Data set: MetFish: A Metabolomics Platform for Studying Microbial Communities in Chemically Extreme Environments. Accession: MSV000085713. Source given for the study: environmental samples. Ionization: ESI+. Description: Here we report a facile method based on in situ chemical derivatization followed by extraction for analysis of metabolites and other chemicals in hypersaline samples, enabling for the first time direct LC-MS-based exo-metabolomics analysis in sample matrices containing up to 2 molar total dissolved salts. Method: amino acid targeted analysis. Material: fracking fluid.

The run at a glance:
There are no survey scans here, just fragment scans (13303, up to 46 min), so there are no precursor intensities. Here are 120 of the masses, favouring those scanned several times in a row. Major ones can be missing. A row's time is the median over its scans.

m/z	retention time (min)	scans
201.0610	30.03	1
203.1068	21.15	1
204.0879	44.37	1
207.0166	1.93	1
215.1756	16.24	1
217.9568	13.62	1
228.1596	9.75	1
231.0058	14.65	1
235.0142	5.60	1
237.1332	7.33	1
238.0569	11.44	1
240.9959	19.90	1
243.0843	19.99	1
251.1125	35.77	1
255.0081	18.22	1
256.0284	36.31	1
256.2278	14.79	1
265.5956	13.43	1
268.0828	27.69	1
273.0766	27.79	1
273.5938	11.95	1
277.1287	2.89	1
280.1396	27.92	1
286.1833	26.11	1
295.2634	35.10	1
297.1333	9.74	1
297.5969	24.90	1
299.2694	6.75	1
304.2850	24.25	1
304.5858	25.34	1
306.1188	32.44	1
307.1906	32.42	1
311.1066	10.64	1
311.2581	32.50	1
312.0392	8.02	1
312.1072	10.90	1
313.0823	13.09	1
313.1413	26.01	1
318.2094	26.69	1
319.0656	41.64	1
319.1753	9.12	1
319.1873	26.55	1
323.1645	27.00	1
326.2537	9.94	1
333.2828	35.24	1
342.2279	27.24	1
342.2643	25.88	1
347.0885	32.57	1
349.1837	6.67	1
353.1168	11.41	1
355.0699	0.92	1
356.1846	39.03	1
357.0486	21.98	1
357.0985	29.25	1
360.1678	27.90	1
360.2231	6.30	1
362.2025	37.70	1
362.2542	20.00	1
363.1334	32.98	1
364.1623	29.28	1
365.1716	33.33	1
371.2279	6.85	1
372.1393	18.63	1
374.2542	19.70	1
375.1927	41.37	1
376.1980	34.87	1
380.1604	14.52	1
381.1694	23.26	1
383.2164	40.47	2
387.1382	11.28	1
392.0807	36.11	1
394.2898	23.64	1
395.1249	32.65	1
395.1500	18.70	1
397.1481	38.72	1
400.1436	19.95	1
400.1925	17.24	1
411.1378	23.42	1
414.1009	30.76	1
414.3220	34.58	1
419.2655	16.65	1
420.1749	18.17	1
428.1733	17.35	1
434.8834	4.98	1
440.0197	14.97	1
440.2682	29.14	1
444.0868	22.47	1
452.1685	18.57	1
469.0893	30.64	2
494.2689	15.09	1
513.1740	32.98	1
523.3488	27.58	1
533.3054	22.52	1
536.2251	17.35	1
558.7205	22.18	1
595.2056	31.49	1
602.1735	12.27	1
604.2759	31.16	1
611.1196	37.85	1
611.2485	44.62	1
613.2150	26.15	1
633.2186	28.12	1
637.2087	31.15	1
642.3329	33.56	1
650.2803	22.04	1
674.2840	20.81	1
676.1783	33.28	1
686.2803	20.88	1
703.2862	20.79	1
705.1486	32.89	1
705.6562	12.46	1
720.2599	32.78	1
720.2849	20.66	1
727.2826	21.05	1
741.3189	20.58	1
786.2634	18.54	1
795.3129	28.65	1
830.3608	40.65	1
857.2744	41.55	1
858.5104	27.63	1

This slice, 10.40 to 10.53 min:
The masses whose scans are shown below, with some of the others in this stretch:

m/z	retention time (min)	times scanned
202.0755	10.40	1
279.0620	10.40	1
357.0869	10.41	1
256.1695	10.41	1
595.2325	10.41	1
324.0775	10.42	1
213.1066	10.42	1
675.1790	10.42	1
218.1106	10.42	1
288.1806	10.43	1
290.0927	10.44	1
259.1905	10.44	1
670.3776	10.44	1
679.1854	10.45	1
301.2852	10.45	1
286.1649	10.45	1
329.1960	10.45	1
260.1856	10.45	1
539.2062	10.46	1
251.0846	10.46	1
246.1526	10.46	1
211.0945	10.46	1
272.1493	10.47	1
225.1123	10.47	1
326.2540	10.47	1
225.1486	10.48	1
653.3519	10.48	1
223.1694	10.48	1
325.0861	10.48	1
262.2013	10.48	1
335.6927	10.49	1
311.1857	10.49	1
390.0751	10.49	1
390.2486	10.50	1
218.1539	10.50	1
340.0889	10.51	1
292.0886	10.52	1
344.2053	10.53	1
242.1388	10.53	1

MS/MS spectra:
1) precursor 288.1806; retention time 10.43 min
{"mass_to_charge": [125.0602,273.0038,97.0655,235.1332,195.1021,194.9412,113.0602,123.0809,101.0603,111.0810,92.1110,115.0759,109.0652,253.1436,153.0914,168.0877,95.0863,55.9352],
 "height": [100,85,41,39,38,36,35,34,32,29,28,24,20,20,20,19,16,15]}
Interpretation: Likely formula C14H22O5 ([M+NH4]+, ion C14H26NO5+).
Peak assignments: m/z 235.1332 C14H19O3+ (2 H2O + NH3 lost); m/z 195.1021 C11H15O3+; m/z 168.0877 C5H14NO5+; m/z 153.0914 C9H13O2+; m/z 125.0602 C7H9O2+; m/z 123.0809 C8H11O+; m/z 115.0759 C6H11O2+; m/z 113.0602 C6H9O2+; m/z 111.0810 C7H11O+; m/z 109.0652 C7H9O+; m/z 101.0603 C5H9O2+; m/z 97.0655 C6H9O+; m/z 95.0863 C7H11+

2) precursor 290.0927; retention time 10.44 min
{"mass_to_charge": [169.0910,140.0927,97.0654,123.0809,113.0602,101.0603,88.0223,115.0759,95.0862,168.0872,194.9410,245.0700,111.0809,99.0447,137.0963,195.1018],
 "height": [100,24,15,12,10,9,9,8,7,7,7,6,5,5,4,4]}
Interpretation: Small ions: 123.0809 C8H11O+, 111.0809 C7H11O+, 101.0603 C5H9O2+, 97.0654 C6H9O+, 95.0862 C7H11+. No formula scored well. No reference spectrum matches.

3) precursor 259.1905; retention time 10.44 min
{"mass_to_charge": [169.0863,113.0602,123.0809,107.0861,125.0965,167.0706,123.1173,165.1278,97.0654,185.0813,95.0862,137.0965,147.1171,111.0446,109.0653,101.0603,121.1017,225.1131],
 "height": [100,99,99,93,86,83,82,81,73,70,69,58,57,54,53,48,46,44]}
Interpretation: Best ion formula, uncertain: C14H27O4+.
Peak assignments: m/z 165.1278 C11H17O+; m/z 147.1171 C11H15+; m/z 137.0965 C9H13O+; m/z 125.0965 C8H13O+; m/z 123.1173 C9H15+; m/z 123.0809 C8H11O+; m/z 121.1017 C9H13+; m/z 113.0602 C6H9O2+; m/z 111.0446 C6H7O2+; m/z 109.0653 C7H9O+; m/z 107.0861 C8H11+; m/z 101.0603 C5H9O2+; m/z 97.0654 C6H9O+; m/z 95.0862 C7H11+

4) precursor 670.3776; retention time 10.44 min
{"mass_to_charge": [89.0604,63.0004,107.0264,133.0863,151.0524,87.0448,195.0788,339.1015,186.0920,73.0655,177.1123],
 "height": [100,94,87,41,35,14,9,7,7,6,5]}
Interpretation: Likely formula C28H57ClO14 ([M+NH4]+, ion C28H61ClNO14+).
Possible structures for C28H57ClO14 [M+NH4]+ (probability): OCCOCCOCCOCCOCCOCCOCCOCCOCCOCCOCCOCCOCCOCCCl: 47%; other: 53%
Peak assignments: m/z 339.1015 C17H20ClO5+; m/z 195.0788 C8H16ClO3+; m/z 186.0920 C12H12NO+; m/z 177.1123 C8H17O4+; m/z 151.0524 C6H12ClO2+; m/z 133.0863 C6H13O3+; m/z 107.0264 C4H8ClO+; m/z 89.0604 C4H9O2+; m/z 87.0448 C4H7O2+; m/z 73.0655 C4H9O+; m/z 63.0004 C2H4Cl+

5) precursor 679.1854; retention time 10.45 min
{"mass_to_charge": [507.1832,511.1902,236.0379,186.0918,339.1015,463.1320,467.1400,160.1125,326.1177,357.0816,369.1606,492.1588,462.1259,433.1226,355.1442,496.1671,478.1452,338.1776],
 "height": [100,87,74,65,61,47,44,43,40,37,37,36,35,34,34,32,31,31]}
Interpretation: Small ions: 160.1125 C11H14N+. No formula scored well. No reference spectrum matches.

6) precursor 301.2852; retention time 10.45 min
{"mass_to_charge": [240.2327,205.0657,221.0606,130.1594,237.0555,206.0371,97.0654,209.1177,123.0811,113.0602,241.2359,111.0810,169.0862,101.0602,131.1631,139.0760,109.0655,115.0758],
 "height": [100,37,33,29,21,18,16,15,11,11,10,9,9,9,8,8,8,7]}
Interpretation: Best ion formula, uncertain: C17H37N2O2+.
Peak assignments: m/z 240.2327 C15H30NO+ (C2H7NO lost); m/z 139.0760 C8H11O2+; m/z 130.1594 C8H20N+; m/z 123.0811 C8H11O+; m/z 115.0758 C6H11O2+; m/z 113.0602 C6H9O2+; m/z 111.0810 C7H11O+; m/z 109.0655 C7H9O+; m/z 101.0602 C5H9O2+; m/z 97.0654 C6H9O+

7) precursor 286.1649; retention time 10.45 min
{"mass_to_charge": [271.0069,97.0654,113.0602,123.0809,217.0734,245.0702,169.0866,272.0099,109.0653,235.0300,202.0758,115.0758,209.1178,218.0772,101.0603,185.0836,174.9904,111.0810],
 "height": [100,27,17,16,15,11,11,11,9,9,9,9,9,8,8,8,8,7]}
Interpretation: Likely formula C14H20O5 ([M+NH4]+, ion C14H24NO5+).

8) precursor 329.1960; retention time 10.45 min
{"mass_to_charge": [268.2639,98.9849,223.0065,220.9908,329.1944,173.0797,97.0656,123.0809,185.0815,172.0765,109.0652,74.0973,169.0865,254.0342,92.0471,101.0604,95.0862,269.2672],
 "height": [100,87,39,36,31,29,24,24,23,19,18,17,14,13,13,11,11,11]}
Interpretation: Best ion formula, uncertain: C17H29O6+. Another ion of the same compound would help confirm this. Much of the strong signal is not assigned to this ion.

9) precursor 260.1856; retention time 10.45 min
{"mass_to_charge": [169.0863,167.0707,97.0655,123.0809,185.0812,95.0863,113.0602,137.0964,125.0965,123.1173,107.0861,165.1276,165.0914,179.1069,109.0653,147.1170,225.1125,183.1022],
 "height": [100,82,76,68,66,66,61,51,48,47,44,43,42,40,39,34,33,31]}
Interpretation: Likely formula C13H22O4 ([M+NH4]+, ion C13H26NO4+).
Peak assignments: m/z 183.1022 C10H15O3+; m/z 179.1069 C11H15O2+; m/z 165.1276 C11H17O+; m/z 165.0914 C10H13O2+; m/z 147.1170 C11H15+; m/z 137.0964 C9H13O+; m/z 125.0965 C8H13O+; m/z 123.1173 C9H15+; m/z 123.0809 C8H11O+; m/z 113.0602 C6H9O2+; m/z 109.0653 C7H9O+; m/z 107.0861 C8H11+; m/z 97.0655 C6H9O+; m/z 95.0863 C7H11+

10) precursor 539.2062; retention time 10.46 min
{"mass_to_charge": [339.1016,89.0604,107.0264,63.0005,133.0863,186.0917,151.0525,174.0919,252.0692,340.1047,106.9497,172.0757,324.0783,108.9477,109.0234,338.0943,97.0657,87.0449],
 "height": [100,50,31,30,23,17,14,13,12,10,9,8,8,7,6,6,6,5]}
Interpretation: Small ions: 97.0657 C6H9O+, 89.0604 C4H9O2+, 87.0449 C4H7O2+. Often a marker: 89.0604 (polyethylene glycol unit); isomers are possible. No formula scored well. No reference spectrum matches.

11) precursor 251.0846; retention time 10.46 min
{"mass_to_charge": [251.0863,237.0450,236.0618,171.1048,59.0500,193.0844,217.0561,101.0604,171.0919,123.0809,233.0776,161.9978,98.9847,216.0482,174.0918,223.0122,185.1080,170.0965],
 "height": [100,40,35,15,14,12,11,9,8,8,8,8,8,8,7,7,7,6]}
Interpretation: Best ion formula, uncertain: C12H15N2O2S+.
Peak assignments: m/z 251.0863 C12H15N2O2S+ precursor; m/z 236.0618 C11H12N2O2S+•; m/z 217.0561 C12H11NOS+•; m/z 216.0482 C12H10NOS+ (H2O + NH3 lost); m/z 185.1080 C12H13N2+ (H2O2S lost); m/z 123.0809 C8H11O+; m/z 101.0604 C5H9O2+; m/z 59.0500 C3H7O+

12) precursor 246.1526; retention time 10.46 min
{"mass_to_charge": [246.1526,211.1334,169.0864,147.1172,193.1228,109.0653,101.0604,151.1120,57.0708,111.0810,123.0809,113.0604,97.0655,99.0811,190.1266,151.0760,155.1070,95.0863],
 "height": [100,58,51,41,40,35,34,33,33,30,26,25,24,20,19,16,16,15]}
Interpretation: Best ion formula, uncertain: C12H24NO2S+. The call may need more than this one scan.
Peak assignments: m/z 246.1526 C12H24NO2S+ precursor; m/z 190.1266 C9H20NOS+ (C3H4O lost); m/z 155.1070 C9H15O2+ (C3H9NS lost); m/z 151.1120 C10H15O+; m/z 147.1172 C11H15+; m/z 123.0809 C8H11O+; m/z 113.0604 C6H9O2+; m/z 111.0810 C7H11O+; m/z 109.0653 C7H9O+; m/z 101.0604 C5H9O2+; m/z 99.0811 C6H11O+; m/z 97.0655 C6H9O+; m/z 95.0863 C7H11+; m/z 57.0708 C4H9+

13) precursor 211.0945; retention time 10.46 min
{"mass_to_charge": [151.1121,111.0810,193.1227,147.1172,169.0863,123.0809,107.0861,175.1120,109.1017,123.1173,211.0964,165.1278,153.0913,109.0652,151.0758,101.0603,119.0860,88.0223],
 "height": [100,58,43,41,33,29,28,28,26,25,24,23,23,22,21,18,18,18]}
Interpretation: Best ion formula, uncertain: C9H16NaO4+.
Peak assignments: m/z 211.0964 C9H16NaO4+ precursor; m/z 169.0863 C9H13O3+; m/z 153.0913 C9H13O2+; m/z 151.0758 C9H11O2+; m/z 123.0809 C8H11O+; m/z 119.0860 C9H11+; m/z 111.0810 C7H11O+; m/z 109.1017 C8H13+; m/z 109.0652 C7H9O+; m/z 107.0861 C8H11+; m/z 101.0603 C5H9O2+

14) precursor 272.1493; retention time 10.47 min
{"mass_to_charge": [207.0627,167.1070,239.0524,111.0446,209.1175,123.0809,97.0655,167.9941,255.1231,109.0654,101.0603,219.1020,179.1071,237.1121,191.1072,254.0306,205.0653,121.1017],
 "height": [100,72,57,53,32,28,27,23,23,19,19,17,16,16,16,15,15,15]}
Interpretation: Likely formula C13H18O5 ([M+NH4]+, ion C13H22NO5+).
Peak assignments: m/z 255.1231 C13H19O5+ (NH3 lost); m/z 219.1020 C13H15O3+ (2 H2O + NH3 lost); m/z 209.1175 C12H17O3+ (CH5NO2 lost); m/z 191.1072 C12H15O2+; m/z 179.1071 C11H15O2+ (C2H7NO3 lost); m/z 167.1070 C10H15O2+; m/z 123.0809 C8H11O+; m/z 121.1017 C9H13+; m/z 111.0446 C6H7O2+; m/z 109.0654 C7H9O+; m/z 101.0603 C5H9O2+; m/z 97.0655 C6H9O+

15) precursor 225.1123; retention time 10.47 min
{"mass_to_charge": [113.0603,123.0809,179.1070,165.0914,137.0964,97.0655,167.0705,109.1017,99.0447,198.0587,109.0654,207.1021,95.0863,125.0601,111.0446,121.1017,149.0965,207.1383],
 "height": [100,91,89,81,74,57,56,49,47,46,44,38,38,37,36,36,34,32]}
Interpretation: Ion formula C12H17O4+; adduct and structure open.
Peak assignments: m/z 207.1021 C12H15O3+ (H2O lost); m/z 179.1070 C11H15O2+ (CH2O2 lost); m/z 167.0705 C9H11O3+ (C3H6O lost); m/z 165.0914 C10H13O2+ (C2H4O2 lost); m/z 149.0965 C10H13O+ (C2H4O3 lost); m/z 137.0964 C9H13O+ (C3H4O3 lost); m/z 125.0601 C7H9O2+; m/z 123.0809 C8H11O+; m/z 121.1017 C9H13+; m/z 113.0603 C6H9O2+; m/z 111.0446 C6H7O2+; m/z 109.1017 C8H13+; m/z 109.0654 C7H9O+; m/z 99.0447 C5H7O2+; m/z 97.0655 C6H9O+; m/z 95.0863 C7H11+

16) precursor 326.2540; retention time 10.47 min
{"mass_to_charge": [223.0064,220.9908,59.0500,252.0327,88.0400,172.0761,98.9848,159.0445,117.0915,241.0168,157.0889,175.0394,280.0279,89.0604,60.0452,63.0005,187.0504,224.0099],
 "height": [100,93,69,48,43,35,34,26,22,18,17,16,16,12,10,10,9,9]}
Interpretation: Best ion formula, uncertain: C15H36NO6+. The call may need more than this one scan. Much of the strong signal is not assigned to this ion.

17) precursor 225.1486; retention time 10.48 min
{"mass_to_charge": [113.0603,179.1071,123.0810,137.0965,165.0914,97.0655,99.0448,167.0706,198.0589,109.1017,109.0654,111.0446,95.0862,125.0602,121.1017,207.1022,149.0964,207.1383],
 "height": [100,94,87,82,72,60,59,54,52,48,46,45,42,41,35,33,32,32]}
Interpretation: Ion formula C13H21O3+; adduct and structure open.
Peak assignments: m/z 207.1383 C13H19O2+ (H2O lost); m/z 179.1071 C11H15O2+ (C2H6O lost); m/z 167.0706 C9H11O3+ (C4H10 lost); m/z 165.0914 C10H13O2+ (C3H8O lost); m/z 149.0964 C10H13O+ (C3H8O2 lost); m/z 137.0965 C9H13O+ (C4H8O2 lost); m/z 125.0602 C7H9O2+; m/z 123.0810 C8H11O+; m/z 121.1017 C9H13+; m/z 113.0603 C6H9O2+; m/z 111.0446 C6H7O2+; m/z 109.1017 C8H13+; m/z 109.0654 C7H9O+; m/z 99.0448 C5H7O2+; m/z 97.0655 C6H9O+; m/z 95.0862 C7H11+

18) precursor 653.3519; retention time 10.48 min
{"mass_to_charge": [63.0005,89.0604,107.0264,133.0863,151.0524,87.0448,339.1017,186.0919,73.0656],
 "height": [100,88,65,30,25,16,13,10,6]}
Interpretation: Elutes with scan 4, and the two masses fit one molecule, C28H57ClO14, as [M+NH4]+ there and [M+H]+ here. So this ion is probably C28H58ClO14+.
Peak assignments: m/z 339.1017 C17H20ClO5+; m/z 151.0524 C6H12ClO2+; m/z 133.0863 C6H13O3+; m/z 107.0264 C4H8ClO+; m/z 89.0604 C4H9O2+; m/z 87.0448 C4H7O2+; m/z 73.0656 C4H9O+; m/z 63.0005 C2H4Cl+

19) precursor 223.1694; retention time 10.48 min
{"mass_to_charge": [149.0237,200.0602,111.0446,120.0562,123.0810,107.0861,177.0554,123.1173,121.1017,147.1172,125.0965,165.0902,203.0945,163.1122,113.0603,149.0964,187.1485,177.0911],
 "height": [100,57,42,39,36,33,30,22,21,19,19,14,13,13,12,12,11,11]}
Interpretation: Best ion formula, uncertain: C14H23O2+.
Possible structures for C14H22O2 [M+H]+ (probability): Kobusone, CC1(C)CC2C(=O)CCC3OC3(C)CCC21: 13%; other: 87%
Peak assignments: m/z 187.1485 C14H19+ (2 H2O lost); m/z 163.1122 C11H15O+ (C3H8O lost); m/z 149.0964 C10H13O+ (C4H10O lost); m/z 147.1172 C11H15+ (C3H8O2 lost); m/z 125.0965 C8H13O+ (C6H10O lost); m/z 123.1173 C9H15+; m/z 123.0810 C8H11O+; m/z 121.1017 C9H13+; m/z 113.0603 C6H9O2+; m/z 111.0446 C6H7O2+; m/z 107.0861 C8H11+

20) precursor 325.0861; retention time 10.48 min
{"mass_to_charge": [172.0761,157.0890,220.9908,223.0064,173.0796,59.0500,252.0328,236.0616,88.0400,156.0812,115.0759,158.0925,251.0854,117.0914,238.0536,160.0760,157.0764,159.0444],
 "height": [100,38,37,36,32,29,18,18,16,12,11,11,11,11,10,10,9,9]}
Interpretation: Best ion formula, uncertain: C14H17N2O5S+.
Peak assignments: m/z 252.0328 C11H10NO4S+ (C3H7NO lost); m/z 251.0854 C12H15N2O2S+ (C2H2O3 lost); m/z 238.0536 C11H12NO3S+ (C3H5NO2 lost); m/z 236.0616 C11H12N2O2S+•; m/z 223.0064 C10H7O4S+; m/z 172.0761 C11H10NO+; m/z 160.0760 C10H10NO+; m/z 159.0444 C10H7O2+; m/z 157.0890 C11H11N+•; m/z 157.0764 C10H9N2+; m/z 156.0812 C11H10N+; m/z 117.0914 C6H13O2+; m/z 115.0759 C6H11O2+; m/z 88.0400 C3H6NO2+; m/z 59.0500 C3H7O+

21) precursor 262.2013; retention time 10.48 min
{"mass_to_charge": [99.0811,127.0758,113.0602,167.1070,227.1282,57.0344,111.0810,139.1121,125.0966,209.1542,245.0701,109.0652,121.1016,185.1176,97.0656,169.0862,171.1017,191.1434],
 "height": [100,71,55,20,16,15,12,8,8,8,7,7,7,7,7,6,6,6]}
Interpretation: Likely formula C13H24O4 ([M+NH4]+, ion C13H28NO4+).
Peak assignments: m/z 209.1542 C13H21O2+ (2 H2O + NH3 lost); m/z 191.1434 C13H19O+; m/z 185.1176 C10H17O3+; m/z 167.1070 C10H15O2+; m/z 139.1121 C9H15O+; m/z 127.0758 C7H11O2+; m/z 125.0966 C8H13O+; m/z 121.1016 C9H13+; m/z 113.0602 C6H9O2+; m/z 111.0810 C7H11O+; m/z 109.0652 C7H9O+; m/z 99.0811 C6H11O+; m/z 97.0656 C6H9O+; m/z 57.0344 C3H5O+

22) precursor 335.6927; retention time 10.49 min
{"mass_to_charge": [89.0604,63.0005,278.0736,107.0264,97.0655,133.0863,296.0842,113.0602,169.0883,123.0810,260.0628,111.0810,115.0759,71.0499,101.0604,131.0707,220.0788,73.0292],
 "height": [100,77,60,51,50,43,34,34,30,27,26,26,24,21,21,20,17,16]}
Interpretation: Small ions: 131.0707 C6H11O3+, 123.0810 C8H11O+, 115.0759 C6H11O2+, 113.0602 C6H9O2+, 111.0810 C7H11O+, 101.0604 C5H9O2+, 97.0655 C6H9O+, 89.0604 C4H9O2+, 73.0292 C3H5O2+, 71.0499 C4H7O+. Often a marker: 89.0604 (polyethylene glycol unit); isomers are possible. No formula scored well. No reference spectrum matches.

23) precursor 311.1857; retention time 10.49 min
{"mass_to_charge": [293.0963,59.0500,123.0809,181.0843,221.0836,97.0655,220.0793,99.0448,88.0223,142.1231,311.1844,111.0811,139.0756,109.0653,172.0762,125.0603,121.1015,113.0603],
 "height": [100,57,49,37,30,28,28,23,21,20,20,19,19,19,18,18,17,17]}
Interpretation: Best ion formula, uncertain: C17H27O5+.
Peak assignments: m/z 311.1844 C17H27O5+ precursor; m/z 139.0756 C8H11O2+; m/z 125.0603 C7H9O2+; m/z 123.0809 C8H11O+; m/z 121.1015 C9H13+; m/z 113.0603 C6H9O2+; m/z 111.0811 C7H11O+; m/z 109.0653 C7H9O+; m/z 99.0448 C5H7O2+; m/z 97.0655 C6H9O+; m/z 59.0500 C3H7O+

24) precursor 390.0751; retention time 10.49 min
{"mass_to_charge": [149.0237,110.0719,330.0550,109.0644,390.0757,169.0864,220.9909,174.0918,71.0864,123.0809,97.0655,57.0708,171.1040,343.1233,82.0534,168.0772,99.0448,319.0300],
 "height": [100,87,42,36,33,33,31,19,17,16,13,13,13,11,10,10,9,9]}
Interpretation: Losses from the precursor: C2H4O2 to 330.0550. Small ions: 168.0772 C7H10N3O2+, 123.0809 C8H11O+, 110.0719 C5H8N3+, 99.0448 C5H7O2+, 97.0655 C6H9O+, 71.0864 C5H11+, 57.0708 C4H9+. Often a marker: 110.0719 (histidine immonium); isomers are possible. Tentative formulas, best first: C17H16N3O6S+ 0.11. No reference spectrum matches.

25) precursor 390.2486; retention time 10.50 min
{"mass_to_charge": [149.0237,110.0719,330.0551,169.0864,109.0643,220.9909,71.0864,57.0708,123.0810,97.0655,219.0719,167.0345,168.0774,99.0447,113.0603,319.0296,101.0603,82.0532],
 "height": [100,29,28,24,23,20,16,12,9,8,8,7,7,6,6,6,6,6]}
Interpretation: Small ions: 168.0774 C7H10N3O2+, 123.0810 C8H11O+, 113.0603 C6H9O2+, 110.0719 C5H8N3+, 101.0603 C5H9O2+, 99.0447 C5H7O2+, 97.0655 C6H9O+, 71.0864 C5H11+, 57.0708 C4H9+. Often a marker: 110.0719 (histidine immonium); isomers are possible. No formula scored well. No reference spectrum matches.

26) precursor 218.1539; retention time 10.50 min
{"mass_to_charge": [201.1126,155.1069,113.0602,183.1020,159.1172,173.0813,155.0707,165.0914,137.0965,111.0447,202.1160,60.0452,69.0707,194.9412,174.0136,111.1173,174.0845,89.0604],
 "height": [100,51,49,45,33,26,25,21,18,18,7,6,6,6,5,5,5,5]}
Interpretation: Small ions: 159.1172 C12H15+, 111.1173 C8H15+, 69.0707 C5H9+, 60.0452 C2H6NO+. No formula scored well. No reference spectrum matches.

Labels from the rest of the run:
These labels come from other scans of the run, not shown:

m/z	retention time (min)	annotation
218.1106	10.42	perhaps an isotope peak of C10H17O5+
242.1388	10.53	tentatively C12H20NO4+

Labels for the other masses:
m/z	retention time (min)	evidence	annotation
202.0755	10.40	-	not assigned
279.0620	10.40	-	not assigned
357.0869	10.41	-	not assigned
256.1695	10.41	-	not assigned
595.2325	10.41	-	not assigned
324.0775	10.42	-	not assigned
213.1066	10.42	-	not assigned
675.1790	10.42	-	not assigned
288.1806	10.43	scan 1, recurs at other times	probably C14H22O5 [M+NH4]+ (perhaps background, or a peak's tail)
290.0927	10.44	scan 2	not assigned
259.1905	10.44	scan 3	tentatively C14H27O4+
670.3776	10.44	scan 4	probably C28H57ClO14 [M+NH4]+
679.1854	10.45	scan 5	not assigned
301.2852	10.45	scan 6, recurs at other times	tentatively C17H37N2O2+ (perhaps background, or a peak's tail)
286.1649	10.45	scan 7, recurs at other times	probably C14H20O5 [M+NH4]+ (perhaps background, or a peak's tail)
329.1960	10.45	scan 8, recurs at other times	tentatively C17H29O6+ (the spectrum may be mixed) (perhaps background, or a peak's tail)
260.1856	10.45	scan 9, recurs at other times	probably C13H22O4 [M+NH4]+ (perhaps background, or a peak's tail)
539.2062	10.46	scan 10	not assigned
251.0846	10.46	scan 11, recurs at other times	tentatively C12H15N2O2S+ (perhaps background, or a peak's tail)
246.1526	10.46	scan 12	tentatively C12H24NO2S+
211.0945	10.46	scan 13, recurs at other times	tentatively C9H16NaO4+ (perhaps background, or a peak's tail)
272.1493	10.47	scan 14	probably C13H18O5 [M+NH4]+
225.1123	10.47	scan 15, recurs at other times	C12H17O4+ (perhaps background, or a peak's tail)
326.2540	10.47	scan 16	tentatively C15H36NO6+ (the spectrum may be mixed)
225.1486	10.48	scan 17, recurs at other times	C13H21O3+ (perhaps background, or a peak's tail)
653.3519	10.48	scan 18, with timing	probably [M+H]+ of the molecule that gives 670.3776 (C28H57ClO14)
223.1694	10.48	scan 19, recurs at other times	tentatively C14H23O2+ (perhaps background, or a peak's tail)
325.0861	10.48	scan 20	tentatively C14H17N2O5S+
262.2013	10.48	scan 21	probably C13H24O4 [M+NH4]+
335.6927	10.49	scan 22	not assigned
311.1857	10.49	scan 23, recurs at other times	tentatively C17H27O5+ (perhaps background, or a peak's tail)
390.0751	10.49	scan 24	not assigned
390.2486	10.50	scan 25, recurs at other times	not assigned (perhaps background, or a peak's tail)
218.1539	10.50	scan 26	not assigned
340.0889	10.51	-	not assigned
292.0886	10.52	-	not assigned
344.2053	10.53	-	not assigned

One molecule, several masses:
- At 10.44 min, 2 masses probably come from one molecule, C28H57ClO14: 670.3776 [M+NH4]+ and 653.3519 [M+H]+.